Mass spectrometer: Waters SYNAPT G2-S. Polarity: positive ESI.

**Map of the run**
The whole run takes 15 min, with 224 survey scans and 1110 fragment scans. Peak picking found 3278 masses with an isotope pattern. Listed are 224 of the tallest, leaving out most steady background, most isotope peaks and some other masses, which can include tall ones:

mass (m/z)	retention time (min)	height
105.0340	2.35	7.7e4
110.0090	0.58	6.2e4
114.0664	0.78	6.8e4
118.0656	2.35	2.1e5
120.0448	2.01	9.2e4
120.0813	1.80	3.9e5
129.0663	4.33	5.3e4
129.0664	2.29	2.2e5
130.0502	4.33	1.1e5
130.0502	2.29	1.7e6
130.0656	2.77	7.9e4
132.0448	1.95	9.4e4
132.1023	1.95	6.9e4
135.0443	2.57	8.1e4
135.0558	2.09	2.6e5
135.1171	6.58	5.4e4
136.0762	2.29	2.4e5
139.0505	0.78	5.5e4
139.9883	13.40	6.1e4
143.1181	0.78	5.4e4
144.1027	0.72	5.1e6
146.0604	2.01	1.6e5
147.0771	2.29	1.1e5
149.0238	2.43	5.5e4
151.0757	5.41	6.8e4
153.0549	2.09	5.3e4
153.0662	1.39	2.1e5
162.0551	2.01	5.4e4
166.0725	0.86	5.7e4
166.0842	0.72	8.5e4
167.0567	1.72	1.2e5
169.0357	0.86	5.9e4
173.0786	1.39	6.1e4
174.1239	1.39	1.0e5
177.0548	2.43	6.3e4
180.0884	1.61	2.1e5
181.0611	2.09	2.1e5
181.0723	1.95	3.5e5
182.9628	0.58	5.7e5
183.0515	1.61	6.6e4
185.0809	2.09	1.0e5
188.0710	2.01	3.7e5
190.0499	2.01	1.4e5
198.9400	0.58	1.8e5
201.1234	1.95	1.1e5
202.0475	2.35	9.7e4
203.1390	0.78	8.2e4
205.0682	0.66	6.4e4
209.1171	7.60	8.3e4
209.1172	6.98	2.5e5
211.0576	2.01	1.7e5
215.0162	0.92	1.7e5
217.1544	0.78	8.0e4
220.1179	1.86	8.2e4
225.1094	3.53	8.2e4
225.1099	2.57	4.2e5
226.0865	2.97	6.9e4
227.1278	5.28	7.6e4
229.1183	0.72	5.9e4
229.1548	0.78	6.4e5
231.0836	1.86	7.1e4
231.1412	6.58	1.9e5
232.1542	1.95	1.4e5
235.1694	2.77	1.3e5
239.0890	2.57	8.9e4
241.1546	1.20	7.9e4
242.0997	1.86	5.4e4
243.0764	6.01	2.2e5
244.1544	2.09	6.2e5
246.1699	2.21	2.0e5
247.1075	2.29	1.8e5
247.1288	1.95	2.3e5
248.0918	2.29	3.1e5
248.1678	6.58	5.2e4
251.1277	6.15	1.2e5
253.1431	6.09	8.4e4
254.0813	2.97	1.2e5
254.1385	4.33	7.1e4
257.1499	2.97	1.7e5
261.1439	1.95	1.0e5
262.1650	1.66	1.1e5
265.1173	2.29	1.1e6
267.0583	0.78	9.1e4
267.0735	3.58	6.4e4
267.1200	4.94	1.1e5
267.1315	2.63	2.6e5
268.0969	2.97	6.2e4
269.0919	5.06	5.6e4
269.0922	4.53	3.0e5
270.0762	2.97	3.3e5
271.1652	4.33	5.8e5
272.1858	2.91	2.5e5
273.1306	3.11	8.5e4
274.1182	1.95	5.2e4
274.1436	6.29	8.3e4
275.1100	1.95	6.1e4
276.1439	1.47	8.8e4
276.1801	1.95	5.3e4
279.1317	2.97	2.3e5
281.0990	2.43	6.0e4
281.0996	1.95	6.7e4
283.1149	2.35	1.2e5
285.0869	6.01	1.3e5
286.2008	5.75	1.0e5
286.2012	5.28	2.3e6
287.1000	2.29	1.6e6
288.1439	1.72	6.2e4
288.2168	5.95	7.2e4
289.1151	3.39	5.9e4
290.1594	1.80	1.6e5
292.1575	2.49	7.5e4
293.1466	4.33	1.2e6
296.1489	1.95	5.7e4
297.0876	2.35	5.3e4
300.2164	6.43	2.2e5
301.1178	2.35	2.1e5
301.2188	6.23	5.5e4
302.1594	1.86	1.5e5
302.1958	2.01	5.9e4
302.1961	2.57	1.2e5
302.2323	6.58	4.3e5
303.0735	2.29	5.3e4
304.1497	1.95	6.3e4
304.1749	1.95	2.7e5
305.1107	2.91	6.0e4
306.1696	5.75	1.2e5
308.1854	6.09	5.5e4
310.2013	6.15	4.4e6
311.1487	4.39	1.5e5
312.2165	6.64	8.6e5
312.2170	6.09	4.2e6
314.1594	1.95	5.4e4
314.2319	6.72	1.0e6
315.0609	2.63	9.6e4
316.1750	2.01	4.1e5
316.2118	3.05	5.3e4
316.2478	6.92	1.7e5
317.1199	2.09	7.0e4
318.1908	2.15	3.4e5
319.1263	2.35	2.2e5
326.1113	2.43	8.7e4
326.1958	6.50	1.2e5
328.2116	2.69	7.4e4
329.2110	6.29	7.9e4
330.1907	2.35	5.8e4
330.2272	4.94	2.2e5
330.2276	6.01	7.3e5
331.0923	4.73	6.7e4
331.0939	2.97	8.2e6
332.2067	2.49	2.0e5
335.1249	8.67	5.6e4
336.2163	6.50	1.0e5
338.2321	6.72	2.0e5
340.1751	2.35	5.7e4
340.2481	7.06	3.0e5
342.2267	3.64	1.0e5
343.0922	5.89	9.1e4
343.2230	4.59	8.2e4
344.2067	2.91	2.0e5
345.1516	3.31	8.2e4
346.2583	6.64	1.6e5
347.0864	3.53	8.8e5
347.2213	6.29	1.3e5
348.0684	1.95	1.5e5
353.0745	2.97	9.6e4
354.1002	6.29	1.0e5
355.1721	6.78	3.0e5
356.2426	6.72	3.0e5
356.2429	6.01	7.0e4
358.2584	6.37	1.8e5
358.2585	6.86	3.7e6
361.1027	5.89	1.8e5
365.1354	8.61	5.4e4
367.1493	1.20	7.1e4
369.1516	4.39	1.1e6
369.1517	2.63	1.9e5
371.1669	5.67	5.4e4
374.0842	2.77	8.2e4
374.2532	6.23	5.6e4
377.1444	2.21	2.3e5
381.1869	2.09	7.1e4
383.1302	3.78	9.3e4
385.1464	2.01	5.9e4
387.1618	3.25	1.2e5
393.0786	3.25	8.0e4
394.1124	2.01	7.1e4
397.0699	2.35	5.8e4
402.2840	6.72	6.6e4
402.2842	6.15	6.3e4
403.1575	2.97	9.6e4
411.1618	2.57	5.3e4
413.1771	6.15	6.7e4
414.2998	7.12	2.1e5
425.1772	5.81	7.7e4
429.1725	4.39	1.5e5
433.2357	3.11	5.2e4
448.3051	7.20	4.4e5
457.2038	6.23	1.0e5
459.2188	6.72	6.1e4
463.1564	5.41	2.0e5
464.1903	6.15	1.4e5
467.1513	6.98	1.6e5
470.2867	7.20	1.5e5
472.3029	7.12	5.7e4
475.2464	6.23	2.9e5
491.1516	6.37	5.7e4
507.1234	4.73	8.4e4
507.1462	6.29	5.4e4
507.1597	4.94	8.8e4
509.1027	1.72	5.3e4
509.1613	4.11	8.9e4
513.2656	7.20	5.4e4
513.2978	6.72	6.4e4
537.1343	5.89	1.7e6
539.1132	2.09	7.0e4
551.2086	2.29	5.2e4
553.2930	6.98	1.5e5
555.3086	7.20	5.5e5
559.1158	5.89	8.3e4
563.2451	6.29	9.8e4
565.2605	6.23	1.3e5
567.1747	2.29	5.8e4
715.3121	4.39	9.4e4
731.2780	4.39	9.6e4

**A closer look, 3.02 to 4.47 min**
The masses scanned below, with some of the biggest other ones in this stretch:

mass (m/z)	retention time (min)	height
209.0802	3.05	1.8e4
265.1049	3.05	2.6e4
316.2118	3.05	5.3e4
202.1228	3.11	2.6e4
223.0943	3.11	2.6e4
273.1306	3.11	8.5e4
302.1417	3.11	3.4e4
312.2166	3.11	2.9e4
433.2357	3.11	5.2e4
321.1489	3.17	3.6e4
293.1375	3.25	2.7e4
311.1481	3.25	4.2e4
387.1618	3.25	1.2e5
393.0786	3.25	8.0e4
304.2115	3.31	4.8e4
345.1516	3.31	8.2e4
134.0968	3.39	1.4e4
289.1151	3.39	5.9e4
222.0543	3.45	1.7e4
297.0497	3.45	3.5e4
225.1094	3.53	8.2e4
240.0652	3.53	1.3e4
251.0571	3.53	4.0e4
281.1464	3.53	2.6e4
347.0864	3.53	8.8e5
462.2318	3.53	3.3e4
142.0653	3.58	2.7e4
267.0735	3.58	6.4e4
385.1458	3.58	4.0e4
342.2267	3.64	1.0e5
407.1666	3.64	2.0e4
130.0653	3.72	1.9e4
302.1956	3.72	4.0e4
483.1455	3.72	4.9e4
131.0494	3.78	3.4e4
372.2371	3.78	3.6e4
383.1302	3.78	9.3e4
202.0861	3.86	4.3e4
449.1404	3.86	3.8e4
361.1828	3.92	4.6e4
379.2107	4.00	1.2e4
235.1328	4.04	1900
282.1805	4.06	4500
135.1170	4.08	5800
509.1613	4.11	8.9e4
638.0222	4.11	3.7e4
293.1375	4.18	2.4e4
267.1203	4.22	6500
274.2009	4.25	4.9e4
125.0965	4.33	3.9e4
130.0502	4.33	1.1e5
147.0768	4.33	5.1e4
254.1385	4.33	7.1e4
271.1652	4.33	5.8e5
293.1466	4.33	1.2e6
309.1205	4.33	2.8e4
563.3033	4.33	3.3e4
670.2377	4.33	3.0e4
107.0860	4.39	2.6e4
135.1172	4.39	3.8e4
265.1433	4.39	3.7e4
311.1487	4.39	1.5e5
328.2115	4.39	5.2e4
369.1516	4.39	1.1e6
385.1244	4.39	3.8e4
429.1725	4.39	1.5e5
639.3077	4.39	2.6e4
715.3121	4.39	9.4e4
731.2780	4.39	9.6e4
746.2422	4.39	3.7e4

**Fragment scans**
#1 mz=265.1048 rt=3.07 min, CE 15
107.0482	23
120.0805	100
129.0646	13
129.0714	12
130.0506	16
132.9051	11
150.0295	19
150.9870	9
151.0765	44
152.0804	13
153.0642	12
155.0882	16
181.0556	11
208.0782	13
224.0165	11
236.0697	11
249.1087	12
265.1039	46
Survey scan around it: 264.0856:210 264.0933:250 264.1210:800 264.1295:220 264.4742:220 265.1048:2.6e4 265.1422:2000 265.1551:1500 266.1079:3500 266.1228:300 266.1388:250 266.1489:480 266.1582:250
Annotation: Not annotated.

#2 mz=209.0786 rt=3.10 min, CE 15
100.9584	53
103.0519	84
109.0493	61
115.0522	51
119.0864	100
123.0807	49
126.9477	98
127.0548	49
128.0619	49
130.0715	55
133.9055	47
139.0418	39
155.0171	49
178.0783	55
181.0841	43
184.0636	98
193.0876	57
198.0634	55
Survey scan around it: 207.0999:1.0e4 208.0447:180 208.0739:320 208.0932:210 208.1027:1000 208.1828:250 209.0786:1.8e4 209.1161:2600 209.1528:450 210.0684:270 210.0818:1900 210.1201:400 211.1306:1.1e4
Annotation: Neutral losses: CO to 181.0841.

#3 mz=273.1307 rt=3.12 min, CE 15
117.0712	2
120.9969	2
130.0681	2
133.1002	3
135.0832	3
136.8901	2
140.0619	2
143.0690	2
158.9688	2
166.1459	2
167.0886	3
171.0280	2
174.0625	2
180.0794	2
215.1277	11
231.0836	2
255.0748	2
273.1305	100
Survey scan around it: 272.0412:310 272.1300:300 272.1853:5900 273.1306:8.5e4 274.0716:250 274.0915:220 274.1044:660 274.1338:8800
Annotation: Neutral losses: C3H6 to 231.0836. Fragments with one fitting formula: 117.0712 C9H9+.

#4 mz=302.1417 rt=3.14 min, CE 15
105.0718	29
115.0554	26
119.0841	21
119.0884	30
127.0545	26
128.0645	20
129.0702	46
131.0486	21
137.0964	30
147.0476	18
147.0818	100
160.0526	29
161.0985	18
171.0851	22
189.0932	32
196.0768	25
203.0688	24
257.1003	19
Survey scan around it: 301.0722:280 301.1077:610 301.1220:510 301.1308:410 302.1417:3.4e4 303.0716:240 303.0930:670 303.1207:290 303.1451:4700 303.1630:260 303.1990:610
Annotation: Ranked ion formulas (unconfirmed): C14H24NO4S+ 0.58. If right, neutral C14H23NO4S, [M+H]+. Assuming C14H24NO4S+: assigned product ions: 189.0932 C9H17O2S+, 171.0851 C9H15OS+, 161.0985 C8H17OS+, 147.0818 C10H11O+, 147.0476 C6H11O2S+, 137.0964 C9H13O+, 131.0486 C9H7O+, 129.0702 C10H9+, 127.0545 C10H7+, 119.0884 C6H15S+, 115.0554 C9H7+.

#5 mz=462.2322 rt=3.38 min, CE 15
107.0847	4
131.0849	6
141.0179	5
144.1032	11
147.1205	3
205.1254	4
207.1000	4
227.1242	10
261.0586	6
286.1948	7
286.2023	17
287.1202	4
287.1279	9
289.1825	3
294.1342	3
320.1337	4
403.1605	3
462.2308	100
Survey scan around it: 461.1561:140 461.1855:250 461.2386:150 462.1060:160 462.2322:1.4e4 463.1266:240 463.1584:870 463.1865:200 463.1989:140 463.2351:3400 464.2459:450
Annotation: Neutral losses: C3H9N to 403.1605, C6H8O6 to 286.2023. Fragments with one fitting formula: 144.1032 C7H14NO2+.

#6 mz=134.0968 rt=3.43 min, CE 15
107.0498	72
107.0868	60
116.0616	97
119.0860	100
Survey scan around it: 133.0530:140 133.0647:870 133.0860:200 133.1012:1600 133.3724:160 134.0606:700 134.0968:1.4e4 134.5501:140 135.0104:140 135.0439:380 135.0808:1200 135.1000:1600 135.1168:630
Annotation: The ion is C9H12N+.

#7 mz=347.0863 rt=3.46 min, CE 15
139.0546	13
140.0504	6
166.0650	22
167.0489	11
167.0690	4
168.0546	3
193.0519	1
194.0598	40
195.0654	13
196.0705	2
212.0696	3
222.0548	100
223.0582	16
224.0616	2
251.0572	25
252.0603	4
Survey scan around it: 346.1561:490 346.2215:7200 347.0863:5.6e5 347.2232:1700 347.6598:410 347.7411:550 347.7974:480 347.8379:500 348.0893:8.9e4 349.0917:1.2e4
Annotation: Ranked ion formulas (unconfirmed): C16H15N2O7+ 0.64; C17H16FN2O3S+ 0.08. If right, neutral C16H14N2O7, [M+H]+. Assuming C16H15N2O7+: assigned product ions: 222.0548 C14H8NO2+, 194.0598 C13H8NO+, 167.0489 C12H7O+, 166.0650 C12H8N+, 140.0504 C10H6N+, 139.0546 C11H7+.

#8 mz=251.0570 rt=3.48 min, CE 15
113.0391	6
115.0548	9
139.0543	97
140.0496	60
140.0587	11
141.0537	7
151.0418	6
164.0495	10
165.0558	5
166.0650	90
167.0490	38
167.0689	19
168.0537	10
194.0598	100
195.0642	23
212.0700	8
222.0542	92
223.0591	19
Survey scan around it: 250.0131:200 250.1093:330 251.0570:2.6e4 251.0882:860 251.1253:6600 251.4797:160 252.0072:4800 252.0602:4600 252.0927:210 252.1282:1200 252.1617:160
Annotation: Fragments with one fitting formula: 115.0548 C9H7+, 113.0391 C9H5+.

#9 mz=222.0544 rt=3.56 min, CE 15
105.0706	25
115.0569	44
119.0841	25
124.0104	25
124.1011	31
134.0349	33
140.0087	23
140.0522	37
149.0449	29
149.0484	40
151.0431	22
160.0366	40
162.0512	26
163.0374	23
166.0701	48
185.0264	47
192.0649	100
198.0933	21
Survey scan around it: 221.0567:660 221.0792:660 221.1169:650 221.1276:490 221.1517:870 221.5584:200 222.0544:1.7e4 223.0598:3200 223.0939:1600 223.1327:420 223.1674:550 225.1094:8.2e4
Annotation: Ion formula probably C14H8NO2+. This ion alone may not settle the call. Much of the strong signal is not assigned to this ion.

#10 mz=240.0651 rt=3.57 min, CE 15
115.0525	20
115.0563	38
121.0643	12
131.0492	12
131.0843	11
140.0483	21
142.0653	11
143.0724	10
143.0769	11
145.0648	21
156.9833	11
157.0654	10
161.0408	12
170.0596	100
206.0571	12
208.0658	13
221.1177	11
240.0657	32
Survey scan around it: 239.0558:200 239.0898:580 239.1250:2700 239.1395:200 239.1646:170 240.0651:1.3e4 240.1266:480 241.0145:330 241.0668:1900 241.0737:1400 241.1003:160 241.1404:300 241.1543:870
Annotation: Ion formula probably C14H10NO3+.

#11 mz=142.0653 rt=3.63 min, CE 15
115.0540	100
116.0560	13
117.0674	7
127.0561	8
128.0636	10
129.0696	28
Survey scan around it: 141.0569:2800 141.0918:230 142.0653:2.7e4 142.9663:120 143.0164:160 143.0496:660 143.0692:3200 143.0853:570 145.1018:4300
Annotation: The ion is C10H8N+. This scan alone may not settle the call.
Fragment ions: 115.0540 C9H7+

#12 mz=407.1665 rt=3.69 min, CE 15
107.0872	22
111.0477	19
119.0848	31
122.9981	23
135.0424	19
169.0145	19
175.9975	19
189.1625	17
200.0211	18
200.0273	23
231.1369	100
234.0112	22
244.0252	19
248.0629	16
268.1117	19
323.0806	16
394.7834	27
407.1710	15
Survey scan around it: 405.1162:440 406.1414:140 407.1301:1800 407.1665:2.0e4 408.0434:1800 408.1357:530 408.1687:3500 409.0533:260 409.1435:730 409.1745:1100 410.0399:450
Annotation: Neutral losses: C6H8O6 to 231.1369.

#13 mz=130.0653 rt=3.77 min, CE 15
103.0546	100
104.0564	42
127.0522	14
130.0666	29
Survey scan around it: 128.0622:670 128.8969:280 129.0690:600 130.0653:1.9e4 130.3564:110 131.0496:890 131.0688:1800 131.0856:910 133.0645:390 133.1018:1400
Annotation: The ion is C9H8N+.
Fragment ions: 103.0546 C8H7+ | 130.0666 precursor

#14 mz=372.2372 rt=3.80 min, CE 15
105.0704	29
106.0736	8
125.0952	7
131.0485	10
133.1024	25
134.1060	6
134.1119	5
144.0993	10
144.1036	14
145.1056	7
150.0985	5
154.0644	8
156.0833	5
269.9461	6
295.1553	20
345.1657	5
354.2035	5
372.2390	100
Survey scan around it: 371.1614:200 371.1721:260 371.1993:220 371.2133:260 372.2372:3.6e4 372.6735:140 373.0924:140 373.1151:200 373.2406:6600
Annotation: Ion formula probably C19H34NO6+. This ion alone may not settle the call.

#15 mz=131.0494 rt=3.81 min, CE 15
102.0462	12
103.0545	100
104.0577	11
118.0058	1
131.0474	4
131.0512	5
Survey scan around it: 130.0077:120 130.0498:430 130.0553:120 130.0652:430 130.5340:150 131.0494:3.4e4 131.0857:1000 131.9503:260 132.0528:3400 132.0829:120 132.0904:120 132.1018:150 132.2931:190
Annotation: Elutes with scan 14, which has this ion among its fragments, so it may be a piece formed before the scan. Without that clue: The ion is C9H7O+.
Fragment ions: 103.0545 C8H7+
Ranked candidates for C9H8O2 [M+H-H2O]+: 0.20 Cinnamic acid, O=C(O)C=Cc1ccccc1 | 0.80 not listed

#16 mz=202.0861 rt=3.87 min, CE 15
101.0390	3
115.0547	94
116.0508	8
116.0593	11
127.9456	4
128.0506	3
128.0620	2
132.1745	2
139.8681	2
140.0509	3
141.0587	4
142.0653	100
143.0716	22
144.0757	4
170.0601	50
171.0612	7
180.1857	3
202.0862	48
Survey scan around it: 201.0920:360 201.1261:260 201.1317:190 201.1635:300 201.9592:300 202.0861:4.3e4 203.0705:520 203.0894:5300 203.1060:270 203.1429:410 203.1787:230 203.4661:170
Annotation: The ion is C12H12NO2+.
Fragment ions: 115.0547 C9H7+ | 116.0508 C8H6N+ | 142.0653 C10H8N+ | 170.0601 C11H8NO+ | 202.0862 precursor

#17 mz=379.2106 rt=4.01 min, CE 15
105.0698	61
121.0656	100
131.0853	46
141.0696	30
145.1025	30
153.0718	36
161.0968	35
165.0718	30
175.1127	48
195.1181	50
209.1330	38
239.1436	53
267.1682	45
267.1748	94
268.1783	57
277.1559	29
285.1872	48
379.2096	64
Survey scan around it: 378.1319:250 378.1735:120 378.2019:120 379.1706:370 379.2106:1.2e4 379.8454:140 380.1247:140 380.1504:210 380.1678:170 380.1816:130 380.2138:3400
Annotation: C21H31O6+; most likely C21H30O6 as [M+H]+. No structure assigned.
Fragment ions: 105.0698 C8H9+ | 121.0656 C8H9O+ | 131.0853 C10H11+ | 141.0696 C11H9+ | 145.1025 C11H13+ | 161.0968 C11H13O+ | 175.1127 C12H15O+ | 195.1181 C15H15+ | 267.1748 C19H23O+ | 285.1872 C19H25O2+ | 379.2096 precursor

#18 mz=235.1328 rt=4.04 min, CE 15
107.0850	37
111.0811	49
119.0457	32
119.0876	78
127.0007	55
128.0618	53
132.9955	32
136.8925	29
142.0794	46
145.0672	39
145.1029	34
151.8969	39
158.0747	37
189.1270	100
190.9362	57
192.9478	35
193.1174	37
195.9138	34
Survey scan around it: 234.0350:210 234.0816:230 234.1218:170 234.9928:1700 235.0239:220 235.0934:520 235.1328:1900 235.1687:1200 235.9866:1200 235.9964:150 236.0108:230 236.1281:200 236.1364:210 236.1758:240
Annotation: Ion formula probably C14H19O3+. Much of the strong signal is not assigned to this ion. The spectrum may be mixed.

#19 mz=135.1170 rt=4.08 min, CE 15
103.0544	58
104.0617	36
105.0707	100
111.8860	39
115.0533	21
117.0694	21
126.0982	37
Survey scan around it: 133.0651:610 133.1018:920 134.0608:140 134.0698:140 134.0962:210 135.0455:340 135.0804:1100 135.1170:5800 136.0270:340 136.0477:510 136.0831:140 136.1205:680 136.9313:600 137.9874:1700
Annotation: The ion is C10H15+. Much of the strong signal is not assigned to this ion.

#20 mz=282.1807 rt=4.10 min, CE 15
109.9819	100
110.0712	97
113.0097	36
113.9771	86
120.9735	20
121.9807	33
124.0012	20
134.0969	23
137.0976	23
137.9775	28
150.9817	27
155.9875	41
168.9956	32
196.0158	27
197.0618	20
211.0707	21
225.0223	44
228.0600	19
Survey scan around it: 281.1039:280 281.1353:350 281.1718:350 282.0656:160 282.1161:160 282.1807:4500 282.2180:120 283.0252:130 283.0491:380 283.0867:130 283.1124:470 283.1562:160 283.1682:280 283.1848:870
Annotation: Fragments with one fitting formula: 137.0976 C9H13O+, 134.0969 C9H12N+.

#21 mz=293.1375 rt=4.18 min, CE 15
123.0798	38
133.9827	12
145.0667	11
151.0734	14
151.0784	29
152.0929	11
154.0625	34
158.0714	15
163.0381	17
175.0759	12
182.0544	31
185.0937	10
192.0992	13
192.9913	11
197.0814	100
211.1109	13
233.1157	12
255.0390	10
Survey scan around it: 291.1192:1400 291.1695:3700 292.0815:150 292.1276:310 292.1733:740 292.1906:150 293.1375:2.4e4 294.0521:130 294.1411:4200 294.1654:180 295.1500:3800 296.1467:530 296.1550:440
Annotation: Ion formula probably C16H21O5+.
Fragment ions: 123.0798 C8H11O+ | 163.0381 C9H7O3+ | 175.0759 C11H11O2+ | 197.0814 C10H13O4+ | 211.1109 C15H15O+ | 233.1157 C14H17O3+

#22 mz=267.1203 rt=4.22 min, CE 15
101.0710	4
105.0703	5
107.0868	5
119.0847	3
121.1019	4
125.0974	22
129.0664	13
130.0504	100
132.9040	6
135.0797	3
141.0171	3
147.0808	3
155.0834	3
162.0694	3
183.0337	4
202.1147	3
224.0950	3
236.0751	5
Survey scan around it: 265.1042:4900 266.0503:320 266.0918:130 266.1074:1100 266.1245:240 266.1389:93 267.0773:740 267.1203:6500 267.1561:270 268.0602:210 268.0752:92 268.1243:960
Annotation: Fragments with one fitting formula: 130.0504 C5H8NO3+, 125.0974 C8H13O+, 105.0703 C8H9+.

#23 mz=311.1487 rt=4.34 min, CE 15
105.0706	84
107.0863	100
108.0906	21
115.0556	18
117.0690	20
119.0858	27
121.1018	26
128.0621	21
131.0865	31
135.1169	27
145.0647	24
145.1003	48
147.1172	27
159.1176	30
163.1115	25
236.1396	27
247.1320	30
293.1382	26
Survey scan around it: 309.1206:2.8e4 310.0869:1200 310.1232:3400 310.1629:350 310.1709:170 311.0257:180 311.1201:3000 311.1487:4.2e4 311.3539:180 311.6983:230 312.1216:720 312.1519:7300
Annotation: C16H23O6+; most likely C16H22O6 as [M+H]+. No structure assigned.
Fragment ions: 105.0706 C8H9+ | 107.0863 C8H11+ | 115.0556 C9H7+ | 117.0690 C9H9+ | 119.0858 C9H11+ | 121.1018 C9H13+ | 131.0865 C10H11+ | 135.1169 C10H15+ | 145.0647 C10H9O+ | 145.1003 C11H13+ | 147.1172 C11H15+ | 159.1176 C12H15+ | 163.1115 C11H15O+ | 247.1320 C15H19O3+ | 293.1382 C16H21O5+

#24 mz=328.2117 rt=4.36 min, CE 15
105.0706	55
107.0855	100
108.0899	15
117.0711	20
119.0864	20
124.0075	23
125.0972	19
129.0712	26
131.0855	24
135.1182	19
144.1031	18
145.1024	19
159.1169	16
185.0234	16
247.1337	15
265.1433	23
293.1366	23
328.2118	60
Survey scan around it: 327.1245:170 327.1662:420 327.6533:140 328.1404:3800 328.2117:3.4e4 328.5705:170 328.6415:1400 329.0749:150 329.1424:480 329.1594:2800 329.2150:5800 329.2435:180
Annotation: Ion formula probably C17H30NO5+.
Fragment ions: 105.0706 C8H9+ | 107.0855 C8H11+ | 117.0711 C9H9+ | 119.0864 C9H11+ | 125.0972 C8H13O+ | 129.0712 C10H9+ | 131.0855 C10H11+ | 135.1182 C10H15+ | 145.1024 C11H13+ | 159.1169 C12H15+ | 247.1337 C15H19O3+ | 265.1433 C15H21O4+ | 328.2118 precursor

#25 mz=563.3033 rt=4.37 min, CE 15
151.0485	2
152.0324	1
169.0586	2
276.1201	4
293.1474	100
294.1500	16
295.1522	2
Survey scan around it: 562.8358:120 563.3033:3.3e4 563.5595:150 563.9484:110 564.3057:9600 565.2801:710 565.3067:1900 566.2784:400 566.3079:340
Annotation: Ion formula probably C26H44N4NaO8+.

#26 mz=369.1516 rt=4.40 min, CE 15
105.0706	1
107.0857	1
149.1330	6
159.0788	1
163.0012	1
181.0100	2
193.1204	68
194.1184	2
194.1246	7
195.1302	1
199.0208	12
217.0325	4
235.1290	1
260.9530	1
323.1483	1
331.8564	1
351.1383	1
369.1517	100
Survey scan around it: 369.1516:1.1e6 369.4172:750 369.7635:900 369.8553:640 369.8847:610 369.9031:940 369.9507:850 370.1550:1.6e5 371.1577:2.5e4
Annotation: C16H26NaO8+; most likely C16H26O8 as [M+Na]+. No structure assigned.
Fragment ions: 149.1330 C11H17+ | 193.1204 C10H18NaO2+ | 199.0208 C6H8NaO6+ | 217.0325 C6H10NaO7+ | 369.1517 precursor

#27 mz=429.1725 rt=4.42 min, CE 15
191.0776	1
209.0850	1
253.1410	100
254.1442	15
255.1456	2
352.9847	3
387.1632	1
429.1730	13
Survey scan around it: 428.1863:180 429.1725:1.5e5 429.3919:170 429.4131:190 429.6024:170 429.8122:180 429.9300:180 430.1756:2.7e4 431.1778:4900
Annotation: The ion is C18H30NaO10+.
Fragment ions: 253.1410 C12H22NaO4+ | 429.1730 precursor

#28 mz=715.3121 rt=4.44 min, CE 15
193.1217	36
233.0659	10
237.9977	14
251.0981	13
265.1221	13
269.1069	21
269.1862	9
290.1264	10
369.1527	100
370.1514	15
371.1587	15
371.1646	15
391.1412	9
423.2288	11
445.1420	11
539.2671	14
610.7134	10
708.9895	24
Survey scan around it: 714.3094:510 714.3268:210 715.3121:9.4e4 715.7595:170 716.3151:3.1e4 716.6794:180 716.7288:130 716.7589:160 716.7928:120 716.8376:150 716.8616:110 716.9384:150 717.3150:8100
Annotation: Elutes with scan 26, and the two masses fit one molecule, C16H26O8, as [M+Na]+ there and [2M+Na]+ here. Going by this scan only: Ion formula probably C32H53NNaO13S+. What was isolated is the M+1 isotope of that ion.

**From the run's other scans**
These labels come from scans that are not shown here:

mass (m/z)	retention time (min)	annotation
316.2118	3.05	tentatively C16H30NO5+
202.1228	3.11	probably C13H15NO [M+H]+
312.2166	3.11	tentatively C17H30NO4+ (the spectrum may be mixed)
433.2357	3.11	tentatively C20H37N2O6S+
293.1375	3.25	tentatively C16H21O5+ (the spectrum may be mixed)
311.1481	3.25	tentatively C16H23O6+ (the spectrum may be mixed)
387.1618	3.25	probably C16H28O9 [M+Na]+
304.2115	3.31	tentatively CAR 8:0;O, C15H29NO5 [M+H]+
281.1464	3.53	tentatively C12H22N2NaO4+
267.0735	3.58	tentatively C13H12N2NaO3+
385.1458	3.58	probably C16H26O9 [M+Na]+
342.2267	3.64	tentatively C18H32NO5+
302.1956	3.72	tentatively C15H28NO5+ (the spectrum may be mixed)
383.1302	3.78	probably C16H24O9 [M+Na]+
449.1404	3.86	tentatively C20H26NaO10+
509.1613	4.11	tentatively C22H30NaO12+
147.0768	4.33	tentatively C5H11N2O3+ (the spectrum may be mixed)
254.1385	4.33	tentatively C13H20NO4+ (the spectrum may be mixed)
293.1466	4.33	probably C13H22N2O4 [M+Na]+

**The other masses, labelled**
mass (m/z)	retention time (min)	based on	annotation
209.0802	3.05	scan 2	unassigned
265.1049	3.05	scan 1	unassigned
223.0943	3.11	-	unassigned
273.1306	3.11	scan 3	unassigned
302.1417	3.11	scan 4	unassigned
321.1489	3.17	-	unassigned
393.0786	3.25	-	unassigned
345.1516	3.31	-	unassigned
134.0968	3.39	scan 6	probably C9H12N+
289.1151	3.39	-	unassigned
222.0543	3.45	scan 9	tentatively C14H8NO2+ (the spectrum may be mixed)
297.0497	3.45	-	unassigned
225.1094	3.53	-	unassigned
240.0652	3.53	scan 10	tentatively C14H10NO3+
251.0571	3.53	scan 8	unassigned
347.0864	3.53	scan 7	unassigned
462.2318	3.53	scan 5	unassigned
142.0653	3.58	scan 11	probably C10H8N+
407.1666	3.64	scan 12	unassigned
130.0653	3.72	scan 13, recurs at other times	C9H8N+ (perhaps background, or a peak's tail)
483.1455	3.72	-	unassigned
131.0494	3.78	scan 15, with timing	C9H7O+, probably an in-source fragment of the molecule that gives 372.2371 (tentatively C19H34NO6+)
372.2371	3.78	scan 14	tentatively C19H34NO6+
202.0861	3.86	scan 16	C12H12NO2+
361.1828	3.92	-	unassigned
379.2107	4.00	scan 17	probably C21H30O6 [M+H]+
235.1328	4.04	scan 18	tentatively C14H19O3+ (the spectrum may be mixed)
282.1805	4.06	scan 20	unassigned
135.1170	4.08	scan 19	probably C10H15+ (the spectrum may be mixed)
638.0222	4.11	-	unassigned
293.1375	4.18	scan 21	tentatively C16H21O5+
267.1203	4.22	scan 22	unassigned
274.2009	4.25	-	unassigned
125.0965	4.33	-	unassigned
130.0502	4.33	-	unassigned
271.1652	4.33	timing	probably [M+H]+ of the molecule that gives 293.1466 (C13H22N2O4)
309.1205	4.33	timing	probably [M+K]+ of the molecule that gives 293.1466 (C13H22N2O4)
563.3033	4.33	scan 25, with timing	probably [2M+Na]+ of the molecule that gives 293.1466 (C13H22N2O4)
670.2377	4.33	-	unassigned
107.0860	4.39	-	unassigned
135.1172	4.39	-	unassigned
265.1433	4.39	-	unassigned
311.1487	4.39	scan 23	probably C16H22O6 [M+H]+
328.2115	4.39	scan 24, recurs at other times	tentatively C17H30NO5+ (perhaps background, or a peak's tail)
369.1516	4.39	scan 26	probably C16H26O8 [M+Na]+
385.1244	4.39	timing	probably [M+K]+ of the molecule that gives 369.1516 (C16H26O8)
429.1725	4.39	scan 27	C18H30NaO10+
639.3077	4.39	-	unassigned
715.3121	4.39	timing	probably [2M+Na]+ of the molecule that gives 369.1516 (C16H26O8)
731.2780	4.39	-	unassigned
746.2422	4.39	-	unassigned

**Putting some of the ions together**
- At 4.33 min, 4 masses probably come from one molecule, C13H22N2O4: 293.1466 [M+Na]+, 271.1652 [M+H]+, 309.1205 [M+K]+ and 563.3033 [2M+Na]+.
- At 4.39 min, 3 masses probably come from one molecule, C16H26O8: 369.1516 [M+Na]+, 385.1244 [M+K]+ and 715.3121 [2M+Na]+.